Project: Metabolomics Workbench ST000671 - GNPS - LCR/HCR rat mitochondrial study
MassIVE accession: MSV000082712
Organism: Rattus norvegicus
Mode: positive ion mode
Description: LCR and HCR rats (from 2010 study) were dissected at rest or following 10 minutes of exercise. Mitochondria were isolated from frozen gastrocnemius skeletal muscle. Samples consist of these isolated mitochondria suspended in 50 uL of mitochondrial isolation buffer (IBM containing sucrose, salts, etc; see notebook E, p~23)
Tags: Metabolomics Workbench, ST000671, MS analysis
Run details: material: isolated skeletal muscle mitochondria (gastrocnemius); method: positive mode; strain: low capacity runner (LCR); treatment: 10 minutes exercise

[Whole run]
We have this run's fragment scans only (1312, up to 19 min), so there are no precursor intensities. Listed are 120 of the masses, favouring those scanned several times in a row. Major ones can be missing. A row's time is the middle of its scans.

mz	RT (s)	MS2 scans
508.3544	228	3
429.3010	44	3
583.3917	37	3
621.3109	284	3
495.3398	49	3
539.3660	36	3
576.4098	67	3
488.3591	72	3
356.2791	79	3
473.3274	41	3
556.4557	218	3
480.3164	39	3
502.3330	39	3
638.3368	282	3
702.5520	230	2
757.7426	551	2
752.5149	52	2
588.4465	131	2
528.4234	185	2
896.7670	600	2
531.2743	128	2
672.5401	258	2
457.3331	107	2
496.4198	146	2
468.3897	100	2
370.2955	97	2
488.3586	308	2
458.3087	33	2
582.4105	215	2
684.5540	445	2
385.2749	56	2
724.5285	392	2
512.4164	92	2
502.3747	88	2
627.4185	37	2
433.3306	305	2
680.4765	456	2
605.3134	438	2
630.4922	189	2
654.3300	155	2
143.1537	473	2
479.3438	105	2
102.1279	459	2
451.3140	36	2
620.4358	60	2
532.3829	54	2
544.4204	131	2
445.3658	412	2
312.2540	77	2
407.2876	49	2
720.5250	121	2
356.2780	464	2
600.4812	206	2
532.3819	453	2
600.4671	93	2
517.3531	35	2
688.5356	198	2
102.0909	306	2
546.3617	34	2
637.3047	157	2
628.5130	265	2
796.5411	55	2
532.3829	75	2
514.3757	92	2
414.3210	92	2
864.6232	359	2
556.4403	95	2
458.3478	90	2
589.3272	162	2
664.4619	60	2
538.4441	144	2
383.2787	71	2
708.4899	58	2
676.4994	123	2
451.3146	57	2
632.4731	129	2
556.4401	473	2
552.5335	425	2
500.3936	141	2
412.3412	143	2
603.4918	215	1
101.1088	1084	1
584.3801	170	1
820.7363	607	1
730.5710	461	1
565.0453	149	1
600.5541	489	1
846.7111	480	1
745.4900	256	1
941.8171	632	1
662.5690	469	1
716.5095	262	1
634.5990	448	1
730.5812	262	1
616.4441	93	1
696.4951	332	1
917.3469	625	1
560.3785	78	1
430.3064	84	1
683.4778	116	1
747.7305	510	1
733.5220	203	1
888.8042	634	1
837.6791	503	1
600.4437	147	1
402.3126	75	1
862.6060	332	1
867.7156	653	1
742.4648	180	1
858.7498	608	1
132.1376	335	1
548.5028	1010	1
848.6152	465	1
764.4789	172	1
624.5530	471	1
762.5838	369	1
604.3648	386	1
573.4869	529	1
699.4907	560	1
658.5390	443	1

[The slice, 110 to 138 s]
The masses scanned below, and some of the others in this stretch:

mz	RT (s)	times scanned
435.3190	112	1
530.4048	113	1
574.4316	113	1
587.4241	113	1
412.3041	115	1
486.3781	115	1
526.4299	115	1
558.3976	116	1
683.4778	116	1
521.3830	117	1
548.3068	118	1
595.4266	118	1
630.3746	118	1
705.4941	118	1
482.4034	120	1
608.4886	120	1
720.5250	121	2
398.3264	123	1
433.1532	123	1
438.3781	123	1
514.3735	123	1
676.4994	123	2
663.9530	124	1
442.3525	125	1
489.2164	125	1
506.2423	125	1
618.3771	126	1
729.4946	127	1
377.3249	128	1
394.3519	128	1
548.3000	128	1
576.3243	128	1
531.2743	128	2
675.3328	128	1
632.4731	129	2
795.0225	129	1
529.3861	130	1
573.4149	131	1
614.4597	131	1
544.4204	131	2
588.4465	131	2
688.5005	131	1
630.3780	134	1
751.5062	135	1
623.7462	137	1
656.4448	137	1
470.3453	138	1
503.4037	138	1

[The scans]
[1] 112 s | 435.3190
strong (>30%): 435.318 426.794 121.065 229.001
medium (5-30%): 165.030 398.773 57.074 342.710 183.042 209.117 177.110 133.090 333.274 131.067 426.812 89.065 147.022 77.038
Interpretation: Fragments with one fitting formula: 77.038 C6H5+.

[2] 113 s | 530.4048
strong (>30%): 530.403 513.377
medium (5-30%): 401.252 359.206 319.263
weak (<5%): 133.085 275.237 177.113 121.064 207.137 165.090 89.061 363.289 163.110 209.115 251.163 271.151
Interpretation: Ion C29H56NO7+, likely [M+NH4]+ of C29H52O7; structure open. (p = 0.98). Likely class: Benzene and substituted derivatives.
Assigned peaks:
- m/z 121.064 C8H9O+
- m/z 165.090 C10H13O2+
- m/z 207.137 C13H19O2+
- m/z 275.237 C19H31O+
- m/z 359.206 C18H31O7+ (C11H25N lost)
- m/z 401.252 C21H37O7+ (C8H19N lost)
- m/z 513.377 C29H53O7+ (NH3 lost)
- m/z 530.403 C29H56NO7+ (precursor)

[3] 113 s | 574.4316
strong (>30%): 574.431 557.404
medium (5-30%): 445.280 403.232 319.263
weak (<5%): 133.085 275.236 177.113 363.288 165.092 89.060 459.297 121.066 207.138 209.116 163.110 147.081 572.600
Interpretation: Ion C31H60NO8+, likely [M+NH4]+ of C31H56O8; structure open. (p = 0.99). Likely class: Benzene and substituted derivatives.
Assigned peaks:
- m/z 121.066 C8H9O+
- m/z 165.092 C10H13O2+
- m/z 207.138 C13H19O2+
- m/z 275.236 C19H31O+
- m/z 403.232 C20H35O8+ (C11H25N lost)
- m/z 445.280 C23H41O8+ (C8H19N lost)
- m/z 459.297 C24H43O8+ (C7H17N lost)
- m/z 557.404 C31H57O8+ (NH3 lost)
- m/z 574.431 C31H60NO8+ (precursor)

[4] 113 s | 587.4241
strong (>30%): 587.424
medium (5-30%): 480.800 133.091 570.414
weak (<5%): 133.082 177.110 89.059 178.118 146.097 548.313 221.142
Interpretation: Fragments with one fitting formula: 146.097 C10H12N+, 89.059 C4H9O2+.

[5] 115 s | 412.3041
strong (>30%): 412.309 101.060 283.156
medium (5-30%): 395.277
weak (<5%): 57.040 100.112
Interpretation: Level 4: C23H42NO5+.
Assigned peaks:
- m/z 101.060 C5H9O2+
- m/z 283.156 C15H23O5+ (C8H19N lost)
- m/z 395.277 C23H39O5+ (NH3 lost)
- m/z 412.309 C23H42NO5+ (precursor)

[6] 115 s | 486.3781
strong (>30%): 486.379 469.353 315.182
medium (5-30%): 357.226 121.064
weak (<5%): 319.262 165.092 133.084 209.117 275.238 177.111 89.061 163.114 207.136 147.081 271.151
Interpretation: Ion C27H52NO6+, likely [M+NH4]+ of C27H48O6; structure open. (p = 0.99). Likely class: Benzene and substituted derivatives.
Assigned peaks:
- m/z 121.064 C8H9O+
- m/z 165.092 C10H13O2+
- m/z 209.117 C12H17O3+
- m/z 315.182 C16H27O6+ (C11H25N lost)
- m/z 357.226 C19H33O6+ (C8H19N lost)
- m/z 469.353 C27H49O6+ (NH3 lost)
- m/z 486.379 C27H52NO6+ (precursor)
Ranked candidates for C27H48O6 [M+NH4]+:
- CC(C)c1cc(C(C)(C)CC(C)(C)C)ccc1OCCOCCOCCOCCOCCO (in silico) (11%)
- none of these (89%)

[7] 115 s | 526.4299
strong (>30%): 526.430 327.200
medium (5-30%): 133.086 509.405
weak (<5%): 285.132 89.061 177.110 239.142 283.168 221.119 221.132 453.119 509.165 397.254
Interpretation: Ion C27H60NO8+, likely [M+NH4]+ of C27H56O8; structure open. (p = 0.89). Likely class: Organooxygen compounds.
Assigned peaks:
- m/z 327.200 C14H31O8+ (C13H29N lost)
- m/z 509.405 C27H57O8+ (NH3 lost)
- m/z 526.430 C27H60NO8+ (precursor)

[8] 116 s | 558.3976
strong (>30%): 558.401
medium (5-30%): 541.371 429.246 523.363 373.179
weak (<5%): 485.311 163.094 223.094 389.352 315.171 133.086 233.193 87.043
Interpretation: Neutral losses: NH3 to 541.371, H2O + NH3 to 523.363.

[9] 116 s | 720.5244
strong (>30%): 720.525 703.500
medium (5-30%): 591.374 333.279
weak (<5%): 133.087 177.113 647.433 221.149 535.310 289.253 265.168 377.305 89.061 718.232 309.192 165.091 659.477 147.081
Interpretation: Ion C38H74NO11+, likely [M+NH4]+ of C38H70O11; structure open. (p = 0.87). Likely class: Benzene and substituted derivatives. A better scan would help confirm this.
Assigned peaks:
- m/z 289.253 C20H33O+
- m/z 333.279 C22H37O2+
- m/z 377.305 C24H41O3+
- m/z 535.310 C26H47O11+ (C12H27N lost)
- m/z 591.374 C30H55O11+ (C8H19N lost)
- m/z 647.433 C34H63O11+ (C4H11N lost)
- m/z 703.500 C38H71O11+ (NH3 lost)
- m/z 720.525 C38H74NO11+ (precursor)

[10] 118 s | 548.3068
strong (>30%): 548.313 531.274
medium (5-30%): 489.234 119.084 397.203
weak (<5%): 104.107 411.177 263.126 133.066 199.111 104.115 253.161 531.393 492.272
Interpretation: Neutral losses: C3H9N to 489.234. Fragments with one fitting formula: 104.107 C5H14NO+.

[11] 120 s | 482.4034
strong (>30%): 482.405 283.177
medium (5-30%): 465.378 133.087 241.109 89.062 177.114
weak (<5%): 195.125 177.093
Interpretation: Ion C25H56NO7+, likely [M+NH4]+ of C25H52O7; structure open. (p = 0.94). Likely class: Organooxygen compounds.
Assigned peaks:
- m/z 283.177 C12H27O7+ (C13H29N lost)
- m/z 465.378 C25H53O7+ (NH3 lost)
- m/z 482.405 C25H56NO7+ (precursor)
Ranked candidates for C25H52O7 [M+NH4]+:
- CCCCCCCCCCCCCOCCOCCOCCOCCOCCOCCO (22%)
- CCCCCCCCCCCC(C)OCCOCCOCCOCCOCCOCCO (in silico) (10%)
- none of these (68%)

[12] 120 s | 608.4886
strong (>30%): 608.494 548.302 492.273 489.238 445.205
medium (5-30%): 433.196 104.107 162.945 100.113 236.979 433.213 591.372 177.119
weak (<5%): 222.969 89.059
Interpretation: Fragments with one fitting formula: 104.107 C5H14NO+, 100.113 C6H14N+.

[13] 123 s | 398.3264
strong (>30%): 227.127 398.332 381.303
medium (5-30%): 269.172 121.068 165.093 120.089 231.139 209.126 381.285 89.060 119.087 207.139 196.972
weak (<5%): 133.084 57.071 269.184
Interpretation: Tentative formulas, best first: C23H44NO4+ 0.82. Under C23H44NO4+: fragments: 381.303 C23H41O4+, 227.127 C12H19O4+, 207.139 C13H19O2+, 119.087 C9H11+. Neutral losses: NH3 to 381.303.

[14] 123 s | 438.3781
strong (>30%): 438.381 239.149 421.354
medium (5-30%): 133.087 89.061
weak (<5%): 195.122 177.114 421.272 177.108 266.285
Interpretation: Ion C23H52NO6+, likely [M+NH4]+ of C23H48O6; structure open. (p = 0.98). Likely class: Organooxygen compounds.
Assigned peaks:
- m/z 195.122 C8H19O5+
- m/z 239.149 C10H23O6+ (C13H29N lost)
- m/z 421.354 C23H49O6+ (NH3 lost)
- m/z 438.381 C23H52NO6+ (precursor)
Ranked candidates for C23H48O6 [M+NH4]+:
- 2-[2-[2-[2-(2-tridecoxyethoxy)ethoxy]ethoxy]ethoxy]ethanol, CCCCCCCCCCCCCOCCOCCOCCOCCOCCO (20%)
- CCCCCCCCCCCC(C)OCCOCCOCCOCCOCCO (in silico) (8%)
- CC(C)CC(C)CCCC(C)CCOCCOCCOCCOCCOCCO (3%)
- none of these (69%)

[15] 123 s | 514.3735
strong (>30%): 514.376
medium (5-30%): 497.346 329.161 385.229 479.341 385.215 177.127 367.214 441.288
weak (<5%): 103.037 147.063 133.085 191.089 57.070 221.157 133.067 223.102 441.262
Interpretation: Neutral losses: NH3 to 497.346. Fragments with one fitting formula: 57.070 C4H9+.

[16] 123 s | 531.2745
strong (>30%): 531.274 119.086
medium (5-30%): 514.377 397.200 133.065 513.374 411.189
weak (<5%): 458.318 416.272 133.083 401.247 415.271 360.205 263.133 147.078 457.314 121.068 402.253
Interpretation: Best ion formula, uncertain: C33H39O6+. Another ion of the same compound would help confirm this. (p = 0.83).
Assigned peaks:
- m/z 119.086 C9H11+
- m/z 133.065 C9H9O+
- m/z 397.200 C24H29O5+ (C9H10O lost)
- m/z 401.247 C28H33O2+ (C5H6O4 lost)
- m/z 416.272 C29H36O2+•
- m/z 531.274 C33H39O6+ (precursor)

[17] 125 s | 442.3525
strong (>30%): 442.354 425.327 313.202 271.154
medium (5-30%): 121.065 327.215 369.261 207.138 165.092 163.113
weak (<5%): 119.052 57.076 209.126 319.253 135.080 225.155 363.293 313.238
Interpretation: Ion C25H48NO5+, likely [M+NH4]+ of C25H44O5; structure open. (p = 0.95). Likely class: Benzene and substituted derivatives.
Assigned peaks:
- m/z 121.065 C8H9O+
- m/z 165.092 C10H13O2+
- m/z 207.138 C13H19O2+
- m/z 271.154 C14H23O5+ (C11H25N lost)
- m/z 313.202 C17H29O5+ (C8H19N lost)
- m/z 327.215 C18H31O5+ (C7H17N lost)
- m/z 369.261 C21H37O5+ (C4H11N lost)
- m/z 425.327 C25H45O5+ (NH3 lost)
- m/z 442.354 C25H48NO5+ (precursor)

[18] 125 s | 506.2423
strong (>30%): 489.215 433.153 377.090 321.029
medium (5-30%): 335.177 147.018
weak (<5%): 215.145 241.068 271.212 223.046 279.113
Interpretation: Ion C23H42NO7P2+, likely [M+NH4]+ of C23H38O7P2; structure open. (p = 0.81).
Assigned peaks:
- m/z 321.029 C11H15O7P2+ (C12H27N lost)
- m/z 377.090 C15H23O7P2+ (C8H19N lost)
- m/z 433.153 C19H31O7P2+ (C4H11N lost)
- m/z 489.215 C23H39O7P2+ (NH3 lost)
Ranked candidates for C23H38O7P2 [M+NH4]+:
- CC(C)(C)c1cc(C(C)(C)C)c(OP2OCC3(CO2)COP(=O)(O)OC3)c(C(C)(C)C)c1 (in silico) (18%)
- none of these (82%)

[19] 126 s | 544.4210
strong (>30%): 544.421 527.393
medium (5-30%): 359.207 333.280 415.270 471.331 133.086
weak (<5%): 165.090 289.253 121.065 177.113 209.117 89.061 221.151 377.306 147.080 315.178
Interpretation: Ion C30H58NO7+, likely [M+NH4]+ of C30H54O7; structure open. (p = 0.94). Likely class: Benzene and substituted derivatives.
Assigned peaks:
- m/z 121.065 C8H9O+
- m/z 165.090 C10H13O2+
- m/z 209.117 C12H17O3+
- m/z 289.253 C20H33O+
- m/z 359.207 C18H31O7+ (C12H27N lost)
- m/z 415.270 C22H39O7+ (C8H19N lost)
- m/z 471.331 C26H47O7+ (C4H11N lost)
- m/z 527.393 C30H55O7+ (NH3 lost)
- m/z 544.421 C30H58NO7+ (precursor)
Ranked candidates for C30H54O7 [M+NH4]+:
- CC(C)(C)CC(C)(C)c1ccc(OCCOCCOCCOCCOCCOCCO)c(C(C)(C)C)c1 (in silico) (11%)
- none of these (89%)

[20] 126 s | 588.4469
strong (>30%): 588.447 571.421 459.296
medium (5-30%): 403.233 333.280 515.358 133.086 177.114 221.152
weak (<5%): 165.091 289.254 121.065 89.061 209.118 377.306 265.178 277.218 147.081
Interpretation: Ion C32H62NO8+, likely [M+NH4]+ of C32H58O8; structure open. (p = 0.97). Likely class: Benzene and substituted derivatives.
Assigned peaks:
- m/z 121.065 C8H9O+
- m/z 165.091 C10H13O2+
- m/z 209.118 C12H17O3+
- m/z 265.178 C16H25O3+
- m/z 289.254 C20H33O+
- m/z 403.233 C20H35O8+ (C12H27N lost)
- m/z 459.296 C24H43O8+ (C8H19N lost)
- m/z 515.358 C28H51O8+ (C4H11N lost)
- m/z 571.421 C32H59O8+ (NH3 lost)
- m/z 588.447 C32H62NO8+ (precursor)

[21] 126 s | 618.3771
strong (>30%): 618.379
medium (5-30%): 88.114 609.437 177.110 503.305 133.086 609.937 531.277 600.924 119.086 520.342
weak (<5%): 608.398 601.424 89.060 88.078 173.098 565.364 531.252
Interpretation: Fragments with one fitting formula: 119.086 C9H11+, 89.060 C4H9O2+.

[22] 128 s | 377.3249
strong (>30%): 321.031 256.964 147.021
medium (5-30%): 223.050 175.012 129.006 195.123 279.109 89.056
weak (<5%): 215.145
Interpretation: Composition C21H45O5+; not identified further. Another ion of the same compound would help confirm this.

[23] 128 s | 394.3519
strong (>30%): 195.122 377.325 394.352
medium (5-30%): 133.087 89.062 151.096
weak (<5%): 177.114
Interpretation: Ion C21H48NO5+, likely [M+NH4]+ of C21H44O5; structure open. (p = 0.95). Likely class: Organooxygen compounds.
Assigned peaks:
- m/z 151.096 C6H15O4+
- m/z 195.122 C8H19O5+ (C13H29N lost)
- m/z 377.325 C21H45O5+ (NH3 lost)
- m/z 394.352 C21H48NO5+ (precursor)
Ranked candidates for C21H44O5 [M+NH4]+:
- 2-[2-[2-(2-tridecoxyethoxy)ethoxy]ethoxy]ethanol, CCCCCCCCCCCCCOCCOCCOCCOCCO (26%)
- 2-[2-[2-[2-(11-methyldodecoxy)ethoxy]ethoxy]ethoxy]ethanol, CC(C)CCCCCCCCCCOCCOCCOCCOCCO (3%)
- none of these (71%)

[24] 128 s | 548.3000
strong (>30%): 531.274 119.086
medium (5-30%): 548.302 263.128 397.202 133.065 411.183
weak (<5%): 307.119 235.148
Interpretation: Ion C33H42NO6+, likely [M+NH4]+ of C33H38O6; structure open. (p = 0.90).
Assigned peaks:
- m/z 119.086 C9H11+
- m/z 133.065 C9H9O+
- m/z 263.128 C15H19O4+
- m/z 307.119 C16H19O6+
- m/z 397.202 C24H29O5+ (C9H13NO lost)
- m/z 411.183 C24H27O6+ (C9H15N lost)
- m/z 531.274 C33H39O6+ (NH3 lost)
- m/z 548.302 C33H42NO6+ (precursor)

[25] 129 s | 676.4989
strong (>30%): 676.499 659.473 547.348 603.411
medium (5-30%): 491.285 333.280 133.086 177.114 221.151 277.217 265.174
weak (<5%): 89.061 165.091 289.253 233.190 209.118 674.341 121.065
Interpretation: Ion C36H70NO10+, likely [M+NH4]+ of C36H66O10; structure open. (p = 0.89). Likely class: Benzene and substituted derivatives.
Assigned peaks:
- m/z 121.065 C8H9O+
- m/z 165.091 C10H13O2+
- m/z 209.118 C12H17O3+
- m/z 233.190 C16H25O+
- m/z 277.217 C18H29O2+
- m/z 289.253 C20H33O+
- m/z 333.280 C22H37O2+
- m/z 491.285 C24H43O10+ (C12H27N lost)
- m/z 547.348 C28H51O10+ (C8H19N lost)
- m/z 603.411 C32H59O10+ (C4H11N lost)
- m/z 659.473 C36H67O10+ (NH3 lost)
- m/z 676.499 C36H70NO10+ (precursor)

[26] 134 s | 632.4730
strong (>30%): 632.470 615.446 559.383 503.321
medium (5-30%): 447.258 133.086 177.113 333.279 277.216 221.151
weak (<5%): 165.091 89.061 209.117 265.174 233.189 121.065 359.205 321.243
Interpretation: Best ion formula, uncertain: C34H66NO9+. (p = 0.69). Likely class: Benzene and substituted derivatives.
Assigned peaks:
- m/z 121.065 C8H9O+
- m/z 165.091 C10H13O2+
- m/z 209.117 C12H17O3+
- m/z 233.189 C16H25O+
- m/z 277.216 C18H29O2+
- m/z 321.243 C20H33O3+
- m/z 333.279 C22H37O2+
- m/z 359.205 C18H31O7+
- m/z 447.258 C22H39O9+ (C12H27N lost)
- m/z 503.321 C26H47O9+ (C8H19N lost)
- m/z 559.383 C30H55O9+ (C4H11N lost)
- m/z 615.446 C34H63O9+ (NH3 lost)
- m/z 632.470 C34H66NO9+ (precursor)
Ranked candidates for C34H62O9 [M+NH4]+:
- CC(C)(C)CC(C)(C)c1ccc(OCCOCCOCCOCCOCCOCCOCCOCCO)c(C(C)(C)C)c1 (in silico) (10%)
- CC(C)(C)c1ccc(OCCOCCOCCOCCOCCOCCOCCOCCO)c(C(C)(C)C)c1C(C)(C)C (7%)
- CC(C)(C)c1cc(C(C)(C)C)c(OCCOCCOCCOCCOCCOCCOCCOCCO)c(C(C)(C)C)c1 (in silico) (3%)
- none of these (80%)

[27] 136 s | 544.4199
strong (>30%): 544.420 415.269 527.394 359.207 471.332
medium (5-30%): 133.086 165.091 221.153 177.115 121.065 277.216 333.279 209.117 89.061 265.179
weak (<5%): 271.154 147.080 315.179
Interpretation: Ion C30H58NO7+, likely [M+NH4]+ of C30H54O7; structure open. (p = 0.94). Likely class: Benzene and substituted derivatives.
Assigned peaks:
- m/z 121.065 C8H9O+
- m/z 147.080 C10H11O+
- m/z 165.091 C10H13O2+
- m/z 209.117 C12H17O3+
- m/z 221.153 C14H21O2+
- m/z 265.179 C16H25O3+
- m/z 271.154 C14H23O5+
- m/z 277.216 C18H29O2+
- m/z 315.179 C16H27O6+
- m/z 359.207 C18H31O7+ (C12H27N lost)
- m/z 415.269 C22H39O7+ (C8H19N lost)
- m/z 471.332 C26H47O7+ (C4H11N lost)
- m/z 527.394 C30H55O7+ (NH3 lost)
- m/z 544.420 C30H58NO7+ (precursor)
Ranked candidates for C30H54O7 [M+NH4]+:
- CC(C)(C)CC(C)(C)c1ccc(OCCOCCOCCOCCOCCOCCO)c(C(C)(C)C)c1 (in silico) (11%)
- none of these (89%)

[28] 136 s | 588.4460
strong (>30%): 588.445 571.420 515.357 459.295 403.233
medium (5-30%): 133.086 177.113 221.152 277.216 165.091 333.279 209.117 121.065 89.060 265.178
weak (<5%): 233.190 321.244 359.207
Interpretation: Ion C32H62NO8+, likely [M+NH4]+ of C32H58O8; structure open. (p = 0.97). Likely class: Benzene and substituted derivatives.
Assigned peaks:
- m/z 121.065 C8H9O+
- m/z 165.091 C10H13O2+
- m/z 209.117 C12H17O3+
- m/z 233.190 C16H25O+
- m/z 277.216 C18H29O2+
- m/z 321.244 C20H33O3+
- m/z 359.207 C18H31O7+
- m/z 403.233 C20H35O8+ (C12H27N lost)
- m/z 459.295 C24H43O8+ (C8H19N lost)
- m/z 515.357 C28H51O8+ (C4H11N lost)
- m/z 571.420 C32H59O8+ (NH3 lost)
- m/z 588.445 C32H62NO8+ (precursor)

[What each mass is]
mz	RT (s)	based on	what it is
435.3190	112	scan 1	unassigned
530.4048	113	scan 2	probably C29H52O7 [M+NH4]+, in a PEG-type series, so probably a contaminant
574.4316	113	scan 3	probably C31H56O8 [M+NH4]+, in a PEG-type series, so probably a contaminant
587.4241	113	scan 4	unassigned
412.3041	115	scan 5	C23H42NO5+
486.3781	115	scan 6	probably C27H48O6 [M+NH4]+, in a PEG-type series, so probably a contaminant
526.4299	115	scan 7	probably C27H56O8 [M+NH4]+
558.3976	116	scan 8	unassigned
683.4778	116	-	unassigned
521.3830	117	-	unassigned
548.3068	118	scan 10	unassigned
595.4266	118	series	likely an ethoxylated polymer, in a series 44.026 Da apart in neutral mass
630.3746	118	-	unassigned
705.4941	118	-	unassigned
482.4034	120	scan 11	probably C25H52O7 [M+NH4]+
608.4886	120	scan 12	unassigned
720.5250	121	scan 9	probably C38H70O11 [M+NH4]+, in a PEG-type series, so probably a contaminant
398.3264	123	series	likely an ethoxylated polymer, in a series 44.026 Da apart in neutral mass
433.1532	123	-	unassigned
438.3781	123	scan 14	probably C23H48O6 [M+NH4]+
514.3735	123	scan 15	unassigned
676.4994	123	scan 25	probably C36H66O10 [M+NH4]+, in a PEG-type series, so probably a contaminant
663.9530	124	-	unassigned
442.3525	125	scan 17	probably C25H44O5 [M+NH4]+, in a PEG-type series, so probably a contaminant
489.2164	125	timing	probably [M+H]+ of the molecule that gives 506.2423 (C23H38O7P2)
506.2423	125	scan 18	probably C23H38O7P2 [M+NH4]+
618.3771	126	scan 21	unassigned
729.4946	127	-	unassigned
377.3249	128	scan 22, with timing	probably [M+H]+ of the molecule that gives 394.3519 (C21H44O5)
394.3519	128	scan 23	probably C21H44O5 [M+NH4]+
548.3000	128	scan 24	probably C33H38O6 [M+NH4]+
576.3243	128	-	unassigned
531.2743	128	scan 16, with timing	probably [M+H]+ of the molecule that gives 548.3000 (C33H38O6)
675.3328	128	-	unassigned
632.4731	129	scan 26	tentatively C34H66NO9+, in a PEG-type series, so probably a contaminant
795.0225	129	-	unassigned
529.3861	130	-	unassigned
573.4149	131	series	likely an ethoxylated polymer, in a series 44.026 Da apart in neutral mass
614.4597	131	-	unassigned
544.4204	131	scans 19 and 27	probably C30H54O7 [M+NH4]+, in a PEG-type series, so probably a contaminant
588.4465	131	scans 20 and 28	probably C32H58O8 [M+NH4]+, in a PEG-type series, so probably a contaminant
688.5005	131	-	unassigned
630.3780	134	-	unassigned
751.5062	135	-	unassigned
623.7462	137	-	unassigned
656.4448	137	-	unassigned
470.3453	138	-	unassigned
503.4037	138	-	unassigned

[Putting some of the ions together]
- At 125 s, 2 masses probably come from one molecule, C23H38O7P2: 506.2423 [M+NH4]+ and 489.2164 [M+H]+.
- At 128 s, 2 masses probably come from one molecule, C21H44O5: 394.3519 [M+NH4]+ and 377.3249 [M+H]+.
- At 128 s, 2 masses probably come from one molecule, C33H38O6: 548.3000 [M+NH4]+ and 531.2743 [M+H]+.